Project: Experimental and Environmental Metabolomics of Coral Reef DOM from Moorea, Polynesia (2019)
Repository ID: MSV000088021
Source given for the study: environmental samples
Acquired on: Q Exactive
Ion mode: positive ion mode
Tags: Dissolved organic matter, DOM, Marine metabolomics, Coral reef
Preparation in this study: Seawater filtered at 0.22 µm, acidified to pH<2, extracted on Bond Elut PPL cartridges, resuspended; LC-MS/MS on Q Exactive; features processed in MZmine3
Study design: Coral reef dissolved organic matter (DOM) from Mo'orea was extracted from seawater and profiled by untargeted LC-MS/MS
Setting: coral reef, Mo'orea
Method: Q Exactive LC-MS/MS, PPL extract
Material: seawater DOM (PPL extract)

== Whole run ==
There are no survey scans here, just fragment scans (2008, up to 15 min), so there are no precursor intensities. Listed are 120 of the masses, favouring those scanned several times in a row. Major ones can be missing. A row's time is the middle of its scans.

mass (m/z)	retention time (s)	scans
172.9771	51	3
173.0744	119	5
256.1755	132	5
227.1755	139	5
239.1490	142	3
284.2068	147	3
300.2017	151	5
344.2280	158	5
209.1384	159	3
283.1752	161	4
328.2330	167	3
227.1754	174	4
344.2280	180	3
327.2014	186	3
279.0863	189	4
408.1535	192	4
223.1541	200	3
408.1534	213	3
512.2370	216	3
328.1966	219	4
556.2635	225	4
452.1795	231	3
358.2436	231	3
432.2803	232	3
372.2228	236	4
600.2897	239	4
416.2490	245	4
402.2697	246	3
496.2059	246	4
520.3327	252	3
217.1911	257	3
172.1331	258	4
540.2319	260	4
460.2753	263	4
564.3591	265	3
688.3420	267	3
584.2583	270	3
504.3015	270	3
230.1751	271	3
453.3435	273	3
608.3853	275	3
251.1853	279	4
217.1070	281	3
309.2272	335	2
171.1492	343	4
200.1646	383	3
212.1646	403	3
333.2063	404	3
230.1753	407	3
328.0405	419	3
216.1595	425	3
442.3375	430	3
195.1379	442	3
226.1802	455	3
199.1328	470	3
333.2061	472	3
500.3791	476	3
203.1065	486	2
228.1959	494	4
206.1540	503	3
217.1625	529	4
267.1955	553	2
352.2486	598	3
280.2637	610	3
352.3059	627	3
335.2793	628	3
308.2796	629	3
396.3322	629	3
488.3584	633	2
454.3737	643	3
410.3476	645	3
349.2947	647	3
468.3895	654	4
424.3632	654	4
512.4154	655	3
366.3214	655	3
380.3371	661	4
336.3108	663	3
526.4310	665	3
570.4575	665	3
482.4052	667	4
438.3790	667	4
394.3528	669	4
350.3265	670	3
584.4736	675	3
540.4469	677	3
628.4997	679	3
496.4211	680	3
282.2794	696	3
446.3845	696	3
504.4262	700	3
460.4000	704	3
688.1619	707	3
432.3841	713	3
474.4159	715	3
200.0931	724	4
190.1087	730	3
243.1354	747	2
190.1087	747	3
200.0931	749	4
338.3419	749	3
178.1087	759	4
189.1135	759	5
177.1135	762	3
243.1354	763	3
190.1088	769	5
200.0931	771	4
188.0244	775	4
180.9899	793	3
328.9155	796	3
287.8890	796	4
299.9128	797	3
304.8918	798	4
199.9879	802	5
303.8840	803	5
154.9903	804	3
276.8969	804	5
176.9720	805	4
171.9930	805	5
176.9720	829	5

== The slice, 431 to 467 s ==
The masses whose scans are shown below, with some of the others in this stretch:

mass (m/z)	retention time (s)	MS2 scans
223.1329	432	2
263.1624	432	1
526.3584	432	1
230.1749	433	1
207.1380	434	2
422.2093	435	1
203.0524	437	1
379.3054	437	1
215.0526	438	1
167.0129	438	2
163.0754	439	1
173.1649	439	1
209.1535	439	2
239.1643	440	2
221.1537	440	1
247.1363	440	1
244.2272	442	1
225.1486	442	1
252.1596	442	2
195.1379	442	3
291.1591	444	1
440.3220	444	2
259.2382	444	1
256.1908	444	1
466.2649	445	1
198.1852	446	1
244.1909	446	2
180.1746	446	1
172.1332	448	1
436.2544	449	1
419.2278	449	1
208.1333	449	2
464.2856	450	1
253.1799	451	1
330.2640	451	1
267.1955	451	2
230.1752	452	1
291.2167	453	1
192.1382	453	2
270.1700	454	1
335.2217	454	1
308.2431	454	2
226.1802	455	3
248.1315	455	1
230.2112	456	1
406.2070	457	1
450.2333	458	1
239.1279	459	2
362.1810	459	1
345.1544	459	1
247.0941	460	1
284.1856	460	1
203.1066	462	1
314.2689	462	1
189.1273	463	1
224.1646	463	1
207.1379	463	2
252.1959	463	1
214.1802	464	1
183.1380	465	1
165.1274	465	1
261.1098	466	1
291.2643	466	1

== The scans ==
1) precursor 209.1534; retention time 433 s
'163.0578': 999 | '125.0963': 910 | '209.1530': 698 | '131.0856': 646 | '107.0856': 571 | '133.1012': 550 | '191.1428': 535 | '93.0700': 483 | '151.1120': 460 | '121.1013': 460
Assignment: Losses from the precursor: H2O to 191.1428. Likely formula C13H20O2 ([M+H]+, ion C13H21O2+). (p = 0.77)

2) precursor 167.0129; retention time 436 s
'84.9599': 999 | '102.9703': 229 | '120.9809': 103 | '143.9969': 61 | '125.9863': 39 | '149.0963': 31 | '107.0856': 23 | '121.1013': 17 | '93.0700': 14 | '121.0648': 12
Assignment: Reads as inorganic or metal-containing ion. (p = 0.80)

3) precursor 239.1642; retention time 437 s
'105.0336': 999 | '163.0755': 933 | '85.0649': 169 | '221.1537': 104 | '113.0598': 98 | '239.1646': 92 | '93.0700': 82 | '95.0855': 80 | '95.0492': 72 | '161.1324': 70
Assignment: Composition C14H23O3+; not identified further. (p = 0.96)

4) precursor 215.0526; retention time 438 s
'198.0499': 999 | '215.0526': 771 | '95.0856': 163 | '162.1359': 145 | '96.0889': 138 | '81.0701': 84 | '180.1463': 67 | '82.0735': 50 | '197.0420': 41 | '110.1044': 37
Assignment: Tentative composition C13H11OS+. (p = 0.75).
Possible structures for C13H10OS [M+H]+ (probability): 9H-thioxanthene 10-oxide, O=S1c2ccccc2Cc2ccccc21: 22% | 1-methyldibenzothiophene 5-oxide, Cc1cccc2c1-c1ccccc1S2=O: 4% | other: 74%

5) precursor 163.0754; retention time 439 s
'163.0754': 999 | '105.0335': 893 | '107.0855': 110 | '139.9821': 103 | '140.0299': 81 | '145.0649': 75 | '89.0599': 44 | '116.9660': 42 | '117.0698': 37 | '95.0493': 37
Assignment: Composition C10H11O2+; not identified further. (p = 1.00)

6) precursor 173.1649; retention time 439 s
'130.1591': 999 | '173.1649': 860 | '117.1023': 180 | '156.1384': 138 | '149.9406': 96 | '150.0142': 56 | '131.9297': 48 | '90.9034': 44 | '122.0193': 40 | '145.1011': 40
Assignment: Losses from the precursor: NH3 to 156.1384, HNCO to 130.1591, C4H8 to 117.1023. [M+H]+ of C9H20N2O; best candidate, uncertain: 1,1-dibutylurea, CCCCN(CCCC)C(N)=O. (p = 0.53).
Possible structures for C9H20N2O [M+H]+ (probability): 1,1-dibutylurea, CCCCN(CCCC)C(N)=O: 53% | other: 47%

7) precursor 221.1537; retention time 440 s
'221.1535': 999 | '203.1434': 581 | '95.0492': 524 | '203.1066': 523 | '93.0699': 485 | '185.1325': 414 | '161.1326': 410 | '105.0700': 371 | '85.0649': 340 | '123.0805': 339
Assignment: Composition C14H21O2+; not identified further. (p = 1.00)

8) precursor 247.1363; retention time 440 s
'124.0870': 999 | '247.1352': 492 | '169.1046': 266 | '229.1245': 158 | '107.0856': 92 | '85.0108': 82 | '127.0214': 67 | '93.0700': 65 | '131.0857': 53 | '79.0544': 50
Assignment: No annotation.

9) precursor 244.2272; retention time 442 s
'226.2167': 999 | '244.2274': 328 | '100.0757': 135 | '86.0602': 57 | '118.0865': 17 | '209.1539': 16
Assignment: Likely formula C14H29NO2 ([M+H]+, ion C14H30NO2+). (p = 0.95)

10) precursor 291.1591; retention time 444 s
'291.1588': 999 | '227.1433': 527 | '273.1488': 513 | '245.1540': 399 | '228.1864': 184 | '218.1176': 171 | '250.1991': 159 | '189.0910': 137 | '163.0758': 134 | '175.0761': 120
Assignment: Likely formula C17H22O4 ([M+H]+, ion C17H23O4+). (p = 0.94).
Possible structures for C17H22O4 [M+H]+ (probability): CC1(C(=O)O)CCCC2(C)C3CCC(=O)C=C3C(=O)CC12: 37% | other: 63%

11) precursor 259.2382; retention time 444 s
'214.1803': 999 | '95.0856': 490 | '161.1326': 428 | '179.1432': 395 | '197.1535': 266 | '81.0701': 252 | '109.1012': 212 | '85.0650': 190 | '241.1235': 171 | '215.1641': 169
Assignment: Losses from the precursor: C2H7N to 214.1803. Tentative composition C14H31N2O2+. This ion alone may not settle the call. (p = 0.68)

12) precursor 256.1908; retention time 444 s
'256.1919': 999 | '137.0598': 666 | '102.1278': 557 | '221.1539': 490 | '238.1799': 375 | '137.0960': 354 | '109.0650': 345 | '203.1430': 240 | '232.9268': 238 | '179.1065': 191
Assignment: Composition C14H26NO3+; not identified further. (p = 0.99)

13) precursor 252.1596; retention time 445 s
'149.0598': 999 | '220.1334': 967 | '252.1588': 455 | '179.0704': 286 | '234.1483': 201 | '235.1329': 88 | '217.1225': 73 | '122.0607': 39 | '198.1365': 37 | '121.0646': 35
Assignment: Likely formula C14H21NO3 ([M+H]+, ion C14H22NO3+). (p = 0.97).
Possible structures for C14H21NO3 [M+H]+ (probability): CCN(CC)C(=O)c1cccc(C(OC)OC)c1 (in silico): 14% | N,N-diethyl-4-methoxy-3-(methoxymethyl)benzamide, CCN(CC)C(=O)c1ccc(OC)c(COC)c1: 4% | other: 82%

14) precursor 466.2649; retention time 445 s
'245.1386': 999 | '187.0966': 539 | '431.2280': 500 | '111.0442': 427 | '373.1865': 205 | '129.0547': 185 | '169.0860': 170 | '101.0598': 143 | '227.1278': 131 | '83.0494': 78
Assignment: Likely formula C21H36O10 ([M+NH4]+, ion C21H40NO10+). (p = 0.95)

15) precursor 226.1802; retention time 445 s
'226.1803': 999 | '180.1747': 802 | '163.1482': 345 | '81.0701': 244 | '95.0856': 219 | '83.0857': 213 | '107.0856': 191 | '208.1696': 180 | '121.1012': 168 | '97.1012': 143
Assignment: Level 3: related to the [M+H-H2O]+ ion of Brassylic acid, O=C(O)CCCCCCCCCCCC(=O)O, with +HN -O (-0.9840 Da). Ion formula C13H24NO2+. Probably O replaced by NH (such as acid to amide); the site is not known. The link is tentative.

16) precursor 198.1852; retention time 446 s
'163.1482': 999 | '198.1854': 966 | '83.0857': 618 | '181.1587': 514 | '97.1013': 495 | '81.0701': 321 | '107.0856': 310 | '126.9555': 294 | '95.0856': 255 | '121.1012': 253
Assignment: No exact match. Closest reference: 3-hydroxylauric acid, CCCCCCCCCC(O)CC(=O)O ([M+H-H2O]+ 199.1693), shifted by -0.9840 (+HN -O). Ion formula C12H24NO+. Reads as O replaced by NH (such as acid to amide). Treat the relationship as a lead only.

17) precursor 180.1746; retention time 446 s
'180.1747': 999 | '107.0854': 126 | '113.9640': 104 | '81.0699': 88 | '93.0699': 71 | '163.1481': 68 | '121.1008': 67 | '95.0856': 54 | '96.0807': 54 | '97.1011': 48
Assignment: Composition C12H22N+; not identified further. Possibly formed in the source. (p = 1.00)

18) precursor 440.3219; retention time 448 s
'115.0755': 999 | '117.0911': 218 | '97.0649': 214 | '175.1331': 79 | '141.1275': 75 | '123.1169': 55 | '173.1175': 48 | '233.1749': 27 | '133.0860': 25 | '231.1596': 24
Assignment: Likely formula C21H42O8 ([M+NH4]+, ion C21H46NO8+). (p = 0.98). Likely class: Organooxygen compounds.
Possible structures for C21H42O8 [M+NH4]+ (probability): CC(O)COC(C)COC(C)COC(C)COC(C)COC(C)COCC1CO1 (in silico): 13% | other: 87%

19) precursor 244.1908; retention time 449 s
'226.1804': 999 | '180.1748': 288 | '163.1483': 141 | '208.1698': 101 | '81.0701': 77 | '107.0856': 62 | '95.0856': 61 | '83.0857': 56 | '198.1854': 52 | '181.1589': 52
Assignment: Likely formula C13H25NO3 ([M+H]+, ion C13H26NO3+). (p = 0.99).
Possible structures for C13H25NO3 [M+H]+ (probability): 13-amino-13-oxotridecanoic acid, NC(=O)CCCCCCCCCCCC(=O)O (in silico): 21% | other: 79%

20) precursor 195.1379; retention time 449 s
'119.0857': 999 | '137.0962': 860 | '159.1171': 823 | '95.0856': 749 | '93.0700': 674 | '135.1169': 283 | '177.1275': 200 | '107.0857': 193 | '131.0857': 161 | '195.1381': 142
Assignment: Composition C12H19O2+; not identified further. (p = 1.00)

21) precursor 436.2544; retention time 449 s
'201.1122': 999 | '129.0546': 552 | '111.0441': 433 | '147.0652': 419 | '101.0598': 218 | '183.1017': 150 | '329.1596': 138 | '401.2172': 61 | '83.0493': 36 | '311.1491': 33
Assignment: [M+NH4]+ of C20H34O9; best candidate, uncertain: (AA-BD)2 linear, O=C(O)CCCCC(=O)OCCCCOC(=O)CCCCC(=O)OCCCCO. (p = 0.63). Likely class: Hydroxy acids and derivatives.
Possible structures for C20H34O9 [M+NH4]+ (probability): (AA-BD)2 linear, O=C(O)CCCCC(=O)OCCCCOC(=O)CCCCC(=O)OCCCCO: 63% | other: 37%

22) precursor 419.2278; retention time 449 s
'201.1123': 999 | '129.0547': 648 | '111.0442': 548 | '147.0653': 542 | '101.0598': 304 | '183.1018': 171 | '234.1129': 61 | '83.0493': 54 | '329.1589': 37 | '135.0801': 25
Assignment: Comes out with scan 21, and the two masses fit one molecule, C20H34O9, as [M+NH4]+ there and [M+H]+ here. Level 3: C20H34O9 | [M+H]+ | (AA-BD)2 linear or isomer | O=C(O)CCCCC(=O)OCCCCOC(=O)CCCCC(=O)OCCCCO

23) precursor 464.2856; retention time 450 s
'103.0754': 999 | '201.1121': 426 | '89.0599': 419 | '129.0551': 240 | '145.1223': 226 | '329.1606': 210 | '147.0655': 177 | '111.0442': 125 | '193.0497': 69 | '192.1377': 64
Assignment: Likely formula C22H38O9 ([M+NH4]+, ion C22H42NO9+). This scan alone may not settle the call. (p = 0.84)

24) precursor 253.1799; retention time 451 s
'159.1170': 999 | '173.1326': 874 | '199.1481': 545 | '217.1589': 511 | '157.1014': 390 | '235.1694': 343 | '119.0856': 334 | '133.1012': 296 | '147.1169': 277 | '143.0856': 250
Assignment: Composition C15H25O3+; not identified further. (p = 1.00)

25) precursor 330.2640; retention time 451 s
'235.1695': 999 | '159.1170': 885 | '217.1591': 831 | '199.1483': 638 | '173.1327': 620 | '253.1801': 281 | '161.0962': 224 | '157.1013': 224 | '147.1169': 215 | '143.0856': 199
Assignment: Likely formula C18H32O4 ([M+NH4]+, ion C18H36NO4+). (p = 0.90)

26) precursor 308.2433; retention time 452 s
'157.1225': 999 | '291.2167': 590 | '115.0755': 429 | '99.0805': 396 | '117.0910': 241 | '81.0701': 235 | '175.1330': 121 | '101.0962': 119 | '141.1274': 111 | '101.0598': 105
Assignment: Likely formula C15H30O5 ([M+NH4]+, ion C15H34NO5+). (p = 0.91)

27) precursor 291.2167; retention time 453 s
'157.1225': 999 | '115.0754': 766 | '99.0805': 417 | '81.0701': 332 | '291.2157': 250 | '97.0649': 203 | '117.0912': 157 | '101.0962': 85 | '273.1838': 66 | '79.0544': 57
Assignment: Appears at about the same time as scan 26, and the two masses fit one molecule, C15H30O5, as [M+NH4]+ there and [M+H]+ here. The ion is then C15H31O5+.

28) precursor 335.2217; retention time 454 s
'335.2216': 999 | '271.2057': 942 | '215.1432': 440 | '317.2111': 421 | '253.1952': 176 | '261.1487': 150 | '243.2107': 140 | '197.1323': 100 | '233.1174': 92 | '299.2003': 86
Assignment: Composition C20H31O4+; not identified further. (p = 1.00)

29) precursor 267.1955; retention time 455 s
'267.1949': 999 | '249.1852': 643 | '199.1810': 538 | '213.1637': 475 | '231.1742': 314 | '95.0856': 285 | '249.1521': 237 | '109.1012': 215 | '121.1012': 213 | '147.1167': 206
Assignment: Losses from the precursor: H2O to 249.1852, 2 H2O to 231.1742, 3 H2O to 213.1637. Likely formula C16H26O3 ([M+H]+, ion C16H27O3+). (p = 0.90)

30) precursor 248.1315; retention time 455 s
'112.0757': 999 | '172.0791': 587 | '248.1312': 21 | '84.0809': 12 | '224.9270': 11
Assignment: Tentative composition C11H22NO3S+. (p = 0.64)

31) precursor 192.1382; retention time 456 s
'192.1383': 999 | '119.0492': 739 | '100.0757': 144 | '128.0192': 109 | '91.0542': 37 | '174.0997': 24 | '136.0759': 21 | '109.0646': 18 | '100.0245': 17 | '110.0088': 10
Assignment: Likely DEET, CCN(CC)C(=O)c1cccc(C)c1 or a close isomer (C12H17NO, [M+H]+). (p = 0.75). Likely class: Benzene and substituted derivatives.
Possible structures for C12H17NO [M+H]+ (probability): DEET, CCN(CC)C(=O)c1cccc(C)c1: 39% | N,N-diethyl-4-methylbenzamide, CCN(CC)C(=O)c1ccc(C)cc1: 8% | other: 53%

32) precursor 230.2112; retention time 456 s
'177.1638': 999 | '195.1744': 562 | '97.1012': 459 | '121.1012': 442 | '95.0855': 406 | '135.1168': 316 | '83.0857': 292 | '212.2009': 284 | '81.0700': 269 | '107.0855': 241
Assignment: Composition C13H28NO2+; not identified further. (p = 0.99)

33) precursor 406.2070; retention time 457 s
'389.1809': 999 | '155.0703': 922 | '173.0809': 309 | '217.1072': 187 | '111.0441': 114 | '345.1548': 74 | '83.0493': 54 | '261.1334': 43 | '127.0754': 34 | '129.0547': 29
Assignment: Losses from the precursor: NH3 to 389.1809. [M+NH4]+ of C18H28O9; best candidate, uncertain: 1,4,7,14,17-pentaoxacyclotricosane-8,13,18,23-tetrone, O=C1CCCCC(=O)OCCOC(=O)CCCCC(=O)OCCOCCO1. (p = 0.64). Likely class: Carboxylic acids and derivatives.
Possible structures for C18H28O9 [M+NH4]+ (probability): 1,4,7,14,17-pentaoxacyclotricosane-8,13,18,23-tetrone, O=C1CCCCC(=O)OCCOC(=O)CCCCC(=O)OCCOCCO1: 64% | other: 36%

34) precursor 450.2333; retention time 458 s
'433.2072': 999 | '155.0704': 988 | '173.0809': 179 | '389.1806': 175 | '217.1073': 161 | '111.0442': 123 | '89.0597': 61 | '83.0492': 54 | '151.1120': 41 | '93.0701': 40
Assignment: Losses from the precursor: NH3 to 433.2072. [M+NH4]+ of C20H32O10, probably 1,4,7,14,17,20-hexaoxacyclohexacosane-8,13,21,26-tetrone, O=C1CCCCC(=O)OCCOCCOC(=O)CCCCC(=O)OCCOCCO1. (p = 0.72).
Possible structures for C20H32O10 [M+NH4]+ (probability): 1,4,7,14,17,20-hexaoxacyclohexacosane-8,13,21,26-tetrone, O=C1CCCCC(=O)OCCOCCOC(=O)CCCCC(=O)OCCOCCO1: 72% | other: 28%

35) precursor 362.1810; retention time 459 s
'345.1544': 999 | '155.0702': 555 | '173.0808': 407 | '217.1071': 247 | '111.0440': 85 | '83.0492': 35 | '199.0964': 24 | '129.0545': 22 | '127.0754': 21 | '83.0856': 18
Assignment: Likely formula C16H24O8 ([M+NH4]+, ion C16H28NO8+). (p = 0.99). Likely class: Carboxylic acids and derivatives.
Possible structures for C16H24O8 [M+NH4]+ (probability): 1,4,11,14-tetraoxacycloicosane-5,10,15,20-tetrone, O=C1CCCCC(=O)OCCOC(=O)CCCCC(=O)OCCO1: 44% | 1,6,11,16-tetraoxacycloicosane-2,5,12,15-tetrone, O=C1CCC(=O)OCCCCOC(=O)CCC(=O)OCCCCO1: 3% | other: 53%

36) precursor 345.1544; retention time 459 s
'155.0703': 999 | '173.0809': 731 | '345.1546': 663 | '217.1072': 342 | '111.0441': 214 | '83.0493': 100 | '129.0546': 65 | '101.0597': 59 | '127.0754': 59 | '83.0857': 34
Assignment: Appears at about the same time as scan 35, and the two masses fit one molecule, C16H24O8, as [M+NH4]+ there and [M+H]+ here. That would make the ion C16H25O8+.

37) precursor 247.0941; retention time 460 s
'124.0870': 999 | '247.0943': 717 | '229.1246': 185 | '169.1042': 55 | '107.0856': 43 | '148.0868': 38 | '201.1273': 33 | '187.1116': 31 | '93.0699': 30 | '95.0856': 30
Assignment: Likely formula C12H16O4 ([M+Na]+, ion C12H16NaO4+).

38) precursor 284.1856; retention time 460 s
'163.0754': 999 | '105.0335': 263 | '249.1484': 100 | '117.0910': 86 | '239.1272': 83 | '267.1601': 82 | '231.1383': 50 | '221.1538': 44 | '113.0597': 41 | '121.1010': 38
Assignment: Losses from the precursor: H2O + NH3 to 249.1484. Likely formula C15H22O4 ([M+NH4]+, ion C15H26NO4+). Some main peaks are unassigned, so the spectrum may be mixed.

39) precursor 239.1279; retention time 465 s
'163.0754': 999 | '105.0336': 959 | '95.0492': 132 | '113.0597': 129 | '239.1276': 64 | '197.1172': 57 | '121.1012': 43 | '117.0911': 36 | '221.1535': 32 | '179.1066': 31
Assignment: Likely formula C13H18O4 ([M+H]+, ion C13H19O4+). (p = 0.99) Likely class: Benzene and substituted derivatives.

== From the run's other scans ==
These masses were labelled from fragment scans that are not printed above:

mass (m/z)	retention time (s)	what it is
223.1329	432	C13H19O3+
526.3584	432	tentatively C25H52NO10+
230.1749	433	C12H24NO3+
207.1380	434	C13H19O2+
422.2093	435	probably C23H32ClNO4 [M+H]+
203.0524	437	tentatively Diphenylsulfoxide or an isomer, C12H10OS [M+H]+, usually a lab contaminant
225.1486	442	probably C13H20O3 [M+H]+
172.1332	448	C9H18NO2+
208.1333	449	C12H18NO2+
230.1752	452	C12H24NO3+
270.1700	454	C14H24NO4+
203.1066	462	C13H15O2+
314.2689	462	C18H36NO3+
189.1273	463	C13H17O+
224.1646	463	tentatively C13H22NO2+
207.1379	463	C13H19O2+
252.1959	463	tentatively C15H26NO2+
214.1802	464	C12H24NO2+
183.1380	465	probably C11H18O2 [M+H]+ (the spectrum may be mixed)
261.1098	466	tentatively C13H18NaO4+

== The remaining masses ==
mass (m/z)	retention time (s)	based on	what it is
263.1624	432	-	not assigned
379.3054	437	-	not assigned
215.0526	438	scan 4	tentatively C13H11OS+
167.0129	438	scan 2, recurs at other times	probably an inorganic or metal-containing ion (perhaps background, or a peak's tail)
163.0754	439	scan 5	C10H11O2+
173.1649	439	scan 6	tentatively 1,1-dibutylurea, C9H20N2O [M+H]+
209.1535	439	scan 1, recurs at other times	probably C13H20O2 [M+H]+ (perhaps background, or a peak's tail)
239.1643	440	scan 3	C14H23O3+
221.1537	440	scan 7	C14H21O2+
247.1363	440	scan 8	not assigned
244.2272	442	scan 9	probably C14H29NO2 [M+H]+
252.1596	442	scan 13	probably C14H21NO3 [M+H]+
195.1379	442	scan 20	C12H19O2+
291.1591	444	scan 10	probably C17H22O4 [M+H]+
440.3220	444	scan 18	probably C21H42O8 [M+NH4]+
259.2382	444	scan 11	tentatively C14H31N2O2+
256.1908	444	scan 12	C14H26NO3+
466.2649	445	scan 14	probably C21H36O10 [M+NH4]+
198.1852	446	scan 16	C12H24NO+
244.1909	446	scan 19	probably C13H25NO3 [M+H]+
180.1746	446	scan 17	C12H22N+
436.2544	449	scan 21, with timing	probably [M+NH4]+ of the molecule that gives 419.2278 (tentatively (AA-BD)2 linear or an isomer), usually a lab contaminant
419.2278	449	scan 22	tentatively (AA-BD)2 linear or an isomer, C20H34O9 [M+H]+, usually a lab contaminant
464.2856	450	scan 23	probably C22H38O9 [M+NH4]+
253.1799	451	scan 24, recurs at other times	C15H25O3+ (perhaps background, or a peak's tail)
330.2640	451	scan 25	probably C18H32O4 [M+NH4]+
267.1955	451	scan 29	probably C16H26O3 [M+H]+
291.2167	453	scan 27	probably C15H30O5 [M+H]+
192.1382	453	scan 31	likely DEET or an isomer, C12H17NO [M+H]+
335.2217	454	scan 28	C20H31O4+
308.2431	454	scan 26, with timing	probably [M+NH4]+ of the molecule that gives 291.2167 (C15H30O5)
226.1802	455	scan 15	C13H24NO2+
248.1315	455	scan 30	tentatively C11H22NO3S+
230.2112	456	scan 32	C13H28NO2+
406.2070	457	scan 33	tentatively 1,4,7,14,17-pentaoxacyclotricosane-8,13,18,23-tetrone, C18H28O9 [M+NH4]+, usually a lab contaminant
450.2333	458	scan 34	likely 1,4,7,14,17,20-hexaoxacyclohexacosane-8,13,21,26-tetrone, C20H32O10 [M+NH4]+, usually a lab contaminant
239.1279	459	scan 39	probably C13H18O4 [M+H]+
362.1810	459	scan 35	probably C16H24O8 [M+NH4]+
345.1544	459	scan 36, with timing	probably [M+H]+ of the molecule that gives 362.1810 (C16H24O8)
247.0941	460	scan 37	probably C12H16O4 [M+Na]+
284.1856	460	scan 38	probably C15H22O4 [M+NH4]+ (the spectrum may be mixed)
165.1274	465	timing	probably [M+H-H2O]+ of the molecule that gives 183.1380 (C11H18O2)
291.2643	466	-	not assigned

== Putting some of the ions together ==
- At 449 s, 2 masses probably come from one molecule, tentatively (AA-BD)2 linear or an isomer (C20H34O9), usually a lab contaminant: 419.2278 [M+H]+ and 436.2544 [M+NH4]+.
- At 453 s, 2 masses probably come from one molecule, C15H30O5: 291.2167 [M+H]+ and 308.2431 [M+NH4]+.
- At 459 s, 2 masses probably come from one molecule, C16H24O8: 362.1810 [M+NH4]+ and 345.1544 [M+H]+.
- At 465 s, 2 masses probably come from one molecule, C11H18O2: 183.1380 [M+H]+ and 165.1274 [M+H-H2O]+.